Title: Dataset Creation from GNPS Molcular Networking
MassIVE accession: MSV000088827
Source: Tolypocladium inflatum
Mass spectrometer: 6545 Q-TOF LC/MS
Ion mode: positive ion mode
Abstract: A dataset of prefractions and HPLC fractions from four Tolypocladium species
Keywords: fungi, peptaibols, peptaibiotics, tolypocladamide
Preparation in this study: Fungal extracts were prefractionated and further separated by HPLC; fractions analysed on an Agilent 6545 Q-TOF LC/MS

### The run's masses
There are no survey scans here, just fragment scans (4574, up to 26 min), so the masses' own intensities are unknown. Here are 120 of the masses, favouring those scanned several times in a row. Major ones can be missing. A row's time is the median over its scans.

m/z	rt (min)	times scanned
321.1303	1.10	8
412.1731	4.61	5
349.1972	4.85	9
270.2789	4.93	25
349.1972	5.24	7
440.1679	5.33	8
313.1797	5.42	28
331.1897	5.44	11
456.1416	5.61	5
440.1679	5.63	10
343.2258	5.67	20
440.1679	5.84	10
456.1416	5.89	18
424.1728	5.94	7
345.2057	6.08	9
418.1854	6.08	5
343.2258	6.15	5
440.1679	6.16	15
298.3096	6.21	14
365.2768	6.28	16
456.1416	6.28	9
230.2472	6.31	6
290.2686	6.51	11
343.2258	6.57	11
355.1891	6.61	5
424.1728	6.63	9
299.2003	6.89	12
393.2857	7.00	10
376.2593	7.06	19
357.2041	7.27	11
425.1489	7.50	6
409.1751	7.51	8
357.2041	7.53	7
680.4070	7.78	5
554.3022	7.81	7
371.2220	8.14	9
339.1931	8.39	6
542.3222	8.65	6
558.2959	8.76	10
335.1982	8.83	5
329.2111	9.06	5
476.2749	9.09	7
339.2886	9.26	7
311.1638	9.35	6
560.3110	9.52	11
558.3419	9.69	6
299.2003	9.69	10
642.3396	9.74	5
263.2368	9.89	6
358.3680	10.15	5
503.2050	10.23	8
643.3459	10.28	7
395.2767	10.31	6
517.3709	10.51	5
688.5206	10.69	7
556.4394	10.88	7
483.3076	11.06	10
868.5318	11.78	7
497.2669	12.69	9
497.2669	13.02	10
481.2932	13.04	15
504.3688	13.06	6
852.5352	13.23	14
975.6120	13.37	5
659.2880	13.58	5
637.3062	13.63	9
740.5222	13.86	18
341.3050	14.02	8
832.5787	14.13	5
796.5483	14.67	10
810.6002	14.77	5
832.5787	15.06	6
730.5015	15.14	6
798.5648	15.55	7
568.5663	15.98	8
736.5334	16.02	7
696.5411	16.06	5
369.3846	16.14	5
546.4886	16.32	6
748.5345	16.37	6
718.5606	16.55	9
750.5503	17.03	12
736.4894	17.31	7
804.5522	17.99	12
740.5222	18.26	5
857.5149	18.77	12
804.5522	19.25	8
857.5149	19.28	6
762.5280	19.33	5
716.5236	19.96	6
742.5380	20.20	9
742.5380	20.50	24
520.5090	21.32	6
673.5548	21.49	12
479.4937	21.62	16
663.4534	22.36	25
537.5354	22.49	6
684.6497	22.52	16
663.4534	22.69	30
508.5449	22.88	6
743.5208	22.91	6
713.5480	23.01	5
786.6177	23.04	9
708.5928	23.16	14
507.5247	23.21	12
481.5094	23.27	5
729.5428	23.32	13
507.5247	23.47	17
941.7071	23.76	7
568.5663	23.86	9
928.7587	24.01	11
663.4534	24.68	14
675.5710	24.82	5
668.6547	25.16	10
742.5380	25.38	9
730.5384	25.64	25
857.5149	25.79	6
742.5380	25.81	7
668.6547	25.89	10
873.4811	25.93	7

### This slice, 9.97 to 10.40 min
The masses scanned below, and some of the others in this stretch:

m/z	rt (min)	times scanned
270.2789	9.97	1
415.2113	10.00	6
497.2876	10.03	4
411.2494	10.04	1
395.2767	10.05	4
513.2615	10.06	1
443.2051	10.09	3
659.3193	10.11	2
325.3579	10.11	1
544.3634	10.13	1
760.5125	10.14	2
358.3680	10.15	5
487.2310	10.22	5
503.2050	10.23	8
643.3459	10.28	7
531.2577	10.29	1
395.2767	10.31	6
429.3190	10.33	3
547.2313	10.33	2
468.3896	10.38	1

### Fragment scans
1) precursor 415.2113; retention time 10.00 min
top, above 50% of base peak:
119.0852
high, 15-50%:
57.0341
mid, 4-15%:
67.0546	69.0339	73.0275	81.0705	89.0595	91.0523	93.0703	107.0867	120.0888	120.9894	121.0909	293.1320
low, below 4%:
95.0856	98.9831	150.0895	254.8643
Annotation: The ion is C24H31O6+. (p = 0.93).
Annotated peaks: 57.0341 C3H5O+; 67.0546 C5H7+; 69.0339 C4H5O+; 73.0275 C3H5O2+; 81.0705 C6H9+; 93.0703 C7H9+; 119.0852 C9H11+

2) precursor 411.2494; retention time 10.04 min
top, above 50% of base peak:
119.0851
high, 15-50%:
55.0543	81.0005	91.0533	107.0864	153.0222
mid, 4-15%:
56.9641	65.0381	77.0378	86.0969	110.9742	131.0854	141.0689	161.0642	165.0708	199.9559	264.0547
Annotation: Low-mass fragments fit 131.0854 C10H11+, 86.0969 C5H12N+, 55.0543 C4H7+. Formula: undetermined. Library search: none.

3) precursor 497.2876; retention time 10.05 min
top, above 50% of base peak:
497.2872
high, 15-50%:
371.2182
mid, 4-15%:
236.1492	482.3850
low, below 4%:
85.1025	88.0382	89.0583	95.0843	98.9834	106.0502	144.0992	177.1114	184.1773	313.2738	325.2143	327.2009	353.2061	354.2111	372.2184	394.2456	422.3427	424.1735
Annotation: Best ion formula, uncertain: C28H42NaO6+.

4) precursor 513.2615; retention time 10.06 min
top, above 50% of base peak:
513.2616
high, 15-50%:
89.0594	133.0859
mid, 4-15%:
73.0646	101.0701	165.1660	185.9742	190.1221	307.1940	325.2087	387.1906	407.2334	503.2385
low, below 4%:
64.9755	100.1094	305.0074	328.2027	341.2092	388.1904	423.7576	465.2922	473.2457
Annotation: Low-mass fragments fit 133.0859 C6H13O3+, 89.0594 C4H9O2+, 73.0646 C4H9O+. Commonly read as 133.0859 (polyethylene glycol unit), 89.0594 (polyethylene glycol unit), though other structures fit. Formula: undetermined. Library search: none.

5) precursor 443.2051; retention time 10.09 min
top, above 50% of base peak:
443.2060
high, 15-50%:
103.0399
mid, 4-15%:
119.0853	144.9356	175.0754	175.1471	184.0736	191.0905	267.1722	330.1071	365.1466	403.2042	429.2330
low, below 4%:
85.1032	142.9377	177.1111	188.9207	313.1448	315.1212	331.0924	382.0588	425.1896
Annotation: Mass differences fit C6H8O6 to 267.1722. Low-mass fragments fit 119.0853 C9H11+. Formula: undetermined. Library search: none.

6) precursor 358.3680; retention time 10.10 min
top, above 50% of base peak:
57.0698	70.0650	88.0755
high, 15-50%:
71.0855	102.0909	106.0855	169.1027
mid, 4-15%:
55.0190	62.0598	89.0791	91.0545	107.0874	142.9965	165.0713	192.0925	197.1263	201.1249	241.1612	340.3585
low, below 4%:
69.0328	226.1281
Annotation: The ion is C22H48NO2+. (p = 1.00).
Annotated peaks: 57.0698 C4H9+; 71.0855 C5H11+; 340.3585 C22H46NO+ loss of H2O

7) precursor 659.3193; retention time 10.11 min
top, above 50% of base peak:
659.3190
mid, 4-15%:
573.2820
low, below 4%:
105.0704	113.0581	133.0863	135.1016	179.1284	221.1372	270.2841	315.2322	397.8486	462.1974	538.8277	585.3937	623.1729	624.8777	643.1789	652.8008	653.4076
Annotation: Low-mass fragments fit 135.1016 C6H15O3+, 133.0863 C6H13O3+. Commonly read as 133.0863 (polyethylene glycol unit), though other structures fit. Formula: undetermined. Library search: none.

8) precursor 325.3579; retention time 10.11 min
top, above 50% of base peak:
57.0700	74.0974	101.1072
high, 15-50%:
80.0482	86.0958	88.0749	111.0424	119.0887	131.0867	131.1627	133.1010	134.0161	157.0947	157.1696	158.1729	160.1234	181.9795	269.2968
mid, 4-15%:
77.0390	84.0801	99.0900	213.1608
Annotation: Best ion formula, uncertain: C21H45N2+.

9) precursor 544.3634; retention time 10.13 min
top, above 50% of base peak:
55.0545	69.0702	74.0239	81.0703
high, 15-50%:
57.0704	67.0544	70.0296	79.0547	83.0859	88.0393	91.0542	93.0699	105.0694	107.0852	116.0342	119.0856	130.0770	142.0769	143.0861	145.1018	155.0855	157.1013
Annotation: Best ion formula, uncertain: C32H50NO6+. (p = 0.84).
Annotated peaks: 55.0545 C4H7+; 57.0704 C4H9+; 67.0544 C5H7+; 69.0702 C5H9+; 70.0296 C3H4NO+; 74.0239 C2H4NO2+; 79.0547 C6H7+; 81.0703 C6H9+; 83.0859 C6H11+; 88.0393 C3H6NO2+; 91.0542 C7H7+; 93.0699 C7H9+; 105.0694 C8H9+; 107.0852 C8H11+; 116.0342 C4H6NO3+; 119.0856 C9H11+; 130.0770 C10H10+•; 142.0769 C11H10+•; 143.0861 C11H11+; 145.1018 C11H13+; 155.0855 C12H11+; 157.1013 C12H13+

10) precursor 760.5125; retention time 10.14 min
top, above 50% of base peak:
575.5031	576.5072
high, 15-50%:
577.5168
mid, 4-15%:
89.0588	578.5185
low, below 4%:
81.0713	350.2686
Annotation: Lipid: PS 34:2 (C40H74NO10P, [M+H]+).
Annotated peaks: 575.5031 C37H67O4+ loss of C3H8NO6P

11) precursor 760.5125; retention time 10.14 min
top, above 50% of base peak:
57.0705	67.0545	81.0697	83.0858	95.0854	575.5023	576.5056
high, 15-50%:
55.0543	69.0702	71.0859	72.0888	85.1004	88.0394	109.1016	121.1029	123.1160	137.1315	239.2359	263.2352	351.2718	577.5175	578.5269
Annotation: [M+H]+ of PS 34:2, C40H74NO10P (rule-based lipid annotation).
Annotated peaks: 55.0543 C4H7+; 57.0705 C4H9+; 67.0545 C5H7+; 69.0702 C5H9+; 71.0859 C5H11+; 81.0697 C6H9+; 83.0858 C6H11+; 85.1004 C6H13+; 88.0394 C3H6NO2+; 95.0854 C7H11+; 109.1016 C8H13+; 123.1160 C9H15+; 575.5023 C37H67O4+ loss of C3H8NO6P

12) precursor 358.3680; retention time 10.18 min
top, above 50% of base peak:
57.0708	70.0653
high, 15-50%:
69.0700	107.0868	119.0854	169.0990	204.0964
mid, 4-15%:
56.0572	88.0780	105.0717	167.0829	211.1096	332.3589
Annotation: The ion is C22H48NO2+. (p = 0.95). Likely class: Fatty Acyls.
Annotated peaks: 57.0708 C4H9+; 69.0700 C5H9+

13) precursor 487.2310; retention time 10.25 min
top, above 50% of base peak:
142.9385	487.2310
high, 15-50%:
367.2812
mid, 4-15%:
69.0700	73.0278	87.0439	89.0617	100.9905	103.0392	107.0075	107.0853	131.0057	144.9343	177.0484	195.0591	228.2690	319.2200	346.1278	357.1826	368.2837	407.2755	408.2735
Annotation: Low-mass fragments fit 107.0853 C8H11+, 103.0392 C4H7O3+, 69.0700 C5H9+. Formula: undetermined. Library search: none.

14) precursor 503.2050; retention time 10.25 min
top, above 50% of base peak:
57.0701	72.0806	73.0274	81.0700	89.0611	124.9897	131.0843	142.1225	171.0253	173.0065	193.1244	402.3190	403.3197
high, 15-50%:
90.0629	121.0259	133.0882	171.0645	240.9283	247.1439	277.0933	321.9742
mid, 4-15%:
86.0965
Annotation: Low-mass fragments fit 142.1225 C8H16NO+, 86.0965 C5H12N+, 81.0700 C6H9+, 72.0806 C4H10N+, 57.0701 C4H9+. Formula: undetermined. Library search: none.

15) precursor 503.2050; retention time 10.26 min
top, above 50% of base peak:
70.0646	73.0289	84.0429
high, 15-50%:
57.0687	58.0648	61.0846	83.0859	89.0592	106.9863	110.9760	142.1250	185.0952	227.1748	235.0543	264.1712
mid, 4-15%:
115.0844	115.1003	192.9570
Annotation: Low-mass fragments fit 83.0859 C6H11+, 73.0289 C3H5O2+, 58.0648 C3H8N+. Formula: undetermined. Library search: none.

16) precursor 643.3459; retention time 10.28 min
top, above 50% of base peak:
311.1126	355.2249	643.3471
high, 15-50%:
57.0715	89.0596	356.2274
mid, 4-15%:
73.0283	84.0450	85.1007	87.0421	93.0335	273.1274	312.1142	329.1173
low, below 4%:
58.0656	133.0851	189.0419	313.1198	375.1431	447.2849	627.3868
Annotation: C34H52NaO10+; most likely C34H52O10 as [M+Na]+. No structure assigned. (p = 0.93). Likely class: Prenol lipids.
Annotated peaks: 73.0283 C3H5O2+; 85.1007 C6H13+; 93.0335 C6H5O+; 273.1274 C20H17O+; 311.1126 C15H19O7+; 329.1173 C22H17O3+; 355.2249 C21H32NaO3+; 643.3471 C34H52NaO10+ precursor

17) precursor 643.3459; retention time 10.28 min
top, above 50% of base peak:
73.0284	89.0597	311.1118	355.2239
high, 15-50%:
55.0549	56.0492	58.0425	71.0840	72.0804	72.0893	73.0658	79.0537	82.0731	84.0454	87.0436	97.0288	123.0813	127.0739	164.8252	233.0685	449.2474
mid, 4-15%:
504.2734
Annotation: Best ion formula, uncertain: C34H52NaO10+. (p = 0.57).
Annotated peaks: 55.0549 C4H7+; 73.0284 C3H5O2+; 73.0658 C4H9O+; 79.0537 C6H7+; 87.0436 C4H7O2+; 97.0288 C5H5O2+; 123.0813 C8H11O+; 127.0739 C5H12NaO2+; 311.1118 C15H19O7+; 355.2239 C21H32NaO3+; 504.2734 C28H40O8+•

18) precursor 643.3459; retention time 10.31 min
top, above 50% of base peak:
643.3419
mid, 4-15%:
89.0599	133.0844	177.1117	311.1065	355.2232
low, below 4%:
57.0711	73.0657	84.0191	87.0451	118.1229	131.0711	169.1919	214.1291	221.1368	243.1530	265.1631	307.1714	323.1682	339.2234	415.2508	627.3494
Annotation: Best ion formula, uncertain: C34H52NaO10+. A better scan would help confirm this.

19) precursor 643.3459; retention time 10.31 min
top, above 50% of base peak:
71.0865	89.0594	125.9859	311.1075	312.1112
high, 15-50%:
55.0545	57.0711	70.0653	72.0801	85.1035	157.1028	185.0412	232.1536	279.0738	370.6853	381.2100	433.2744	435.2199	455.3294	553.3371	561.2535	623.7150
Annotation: Low-mass fragments fit 89.0594 C4H9O2+, 70.0653 C4H8N+, 55.0545 C4H7+. Commonly read as 89.0594 (polyethylene glycol unit), 70.0653 (proline immonium), though other structures fit. Formula: undetermined. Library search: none.

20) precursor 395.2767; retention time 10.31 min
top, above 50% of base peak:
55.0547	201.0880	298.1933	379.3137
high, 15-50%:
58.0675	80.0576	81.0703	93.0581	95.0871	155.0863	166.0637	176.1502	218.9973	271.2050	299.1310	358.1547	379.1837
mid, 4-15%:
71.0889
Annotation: Low-mass fragments fit 81.0703 C6H9+, 55.0547 C4H7+. Formula: undetermined. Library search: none.

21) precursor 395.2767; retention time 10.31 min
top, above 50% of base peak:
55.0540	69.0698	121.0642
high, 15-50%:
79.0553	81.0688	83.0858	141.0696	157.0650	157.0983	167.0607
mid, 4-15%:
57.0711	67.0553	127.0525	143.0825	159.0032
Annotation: Low-mass fragments fit 167.0607 C11H7N2+, 141.0696 C11H9+, 83.0858 C6H11+, 69.0698 C5H9+, 55.0540 C4H7+. Formula: undetermined. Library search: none.

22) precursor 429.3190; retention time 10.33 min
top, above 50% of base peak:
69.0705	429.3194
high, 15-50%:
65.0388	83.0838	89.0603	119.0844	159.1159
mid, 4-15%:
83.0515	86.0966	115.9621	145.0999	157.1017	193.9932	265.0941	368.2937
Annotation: Low-mass fragments fit 157.1017 C12H13+, 86.0966 C5H12N+, 65.0388 C5H5+. Formula: undetermined. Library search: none.

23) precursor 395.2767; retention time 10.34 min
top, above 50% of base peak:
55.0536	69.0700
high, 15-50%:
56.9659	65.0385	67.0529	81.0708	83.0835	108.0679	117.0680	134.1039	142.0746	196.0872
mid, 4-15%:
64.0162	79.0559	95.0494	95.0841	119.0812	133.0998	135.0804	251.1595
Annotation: Low-mass fragments fit 135.0804 C9H11O+, 119.0812 C4H11N2O2+, 95.0494 C6H7O+, 69.0700 C5H9+, 65.0385 C5H5+. Formula: undetermined. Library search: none.

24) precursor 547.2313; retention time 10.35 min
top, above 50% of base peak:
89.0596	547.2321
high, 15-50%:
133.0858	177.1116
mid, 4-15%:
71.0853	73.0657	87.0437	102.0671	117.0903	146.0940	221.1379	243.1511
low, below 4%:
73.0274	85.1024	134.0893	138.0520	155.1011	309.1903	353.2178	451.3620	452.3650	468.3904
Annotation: Low-mass fragments fit 133.0858 C6H13O3+, 89.0596 C4H9O2+, 87.0437 C4H7O2+, 71.0853 C5H11+. Commonly read as 133.0858 (polyethylene glycol unit), 89.0596 (polyethylene glycol unit), though other structures fit. Formula: undetermined. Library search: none.

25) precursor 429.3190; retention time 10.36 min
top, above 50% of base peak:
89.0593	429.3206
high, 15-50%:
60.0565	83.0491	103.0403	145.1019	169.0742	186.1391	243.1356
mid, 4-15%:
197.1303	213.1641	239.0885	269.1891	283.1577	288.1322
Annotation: [M+Na]+ of C22H46O6; a weak lead is Laureth-5, CCCCCCCCCCCCOCCOCCOCCOCCOCCO or something close to it. (p = 0.64). Likely class: Organooxygen compounds. Another ion of the same compound would help confirm this.
Annotated peaks: 83.0491 C5H7O+; 145.1019 C11H13+; 213.1641 C16H21+; 429.3206 C22H46NaO6+ precursor

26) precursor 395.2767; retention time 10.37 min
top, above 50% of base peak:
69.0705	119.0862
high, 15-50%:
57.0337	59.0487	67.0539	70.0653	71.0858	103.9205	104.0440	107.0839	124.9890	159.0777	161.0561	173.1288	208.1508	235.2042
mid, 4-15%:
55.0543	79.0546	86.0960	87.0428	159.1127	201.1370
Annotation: Low-mass fragments fit 173.1288 C8H17N2O2+, 159.1127 C7H15N2O2+, 86.0960 C5H12N+, 79.0546 C6H7+, 71.0858 C5H11+, 70.0653 C4H8N+, 67.0539 C5H7+, 59.0487 C3H7O+, 57.0337 C3H5O+, 55.0543 C4H7+. Commonly read as 70.0653 (proline immonium), though other structures fit. Formula: undetermined. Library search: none.

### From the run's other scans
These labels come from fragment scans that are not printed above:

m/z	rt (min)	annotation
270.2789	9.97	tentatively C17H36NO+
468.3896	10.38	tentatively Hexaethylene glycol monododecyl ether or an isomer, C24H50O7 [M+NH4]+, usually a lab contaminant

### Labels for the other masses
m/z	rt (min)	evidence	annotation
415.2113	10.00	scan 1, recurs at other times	C24H31O6+ (perhaps background, or a peak's tail)
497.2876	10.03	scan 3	tentatively C28H42NaO6+
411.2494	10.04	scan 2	unlabelled
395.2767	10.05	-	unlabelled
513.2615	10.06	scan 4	unlabelled
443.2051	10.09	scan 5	unlabelled
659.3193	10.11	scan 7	unlabelled
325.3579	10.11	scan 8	tentatively C21H45N2+
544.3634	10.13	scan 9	tentatively C32H50NO6+
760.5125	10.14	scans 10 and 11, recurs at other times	PS 34:2, C40H74NO10P [M+H]+ (perhaps background, or a peak's tail)
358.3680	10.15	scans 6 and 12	C22H48NO2+
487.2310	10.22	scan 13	unlabelled
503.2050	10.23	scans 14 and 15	unlabelled
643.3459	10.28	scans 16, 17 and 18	probably C34H52O10 [M+Na]+
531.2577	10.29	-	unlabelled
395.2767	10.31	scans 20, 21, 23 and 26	unlabelled
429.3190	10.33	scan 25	tentatively Laureth-5 or an isomer, C22H46O6 [M+Na]+, usually a lab contaminant
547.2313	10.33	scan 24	unlabelled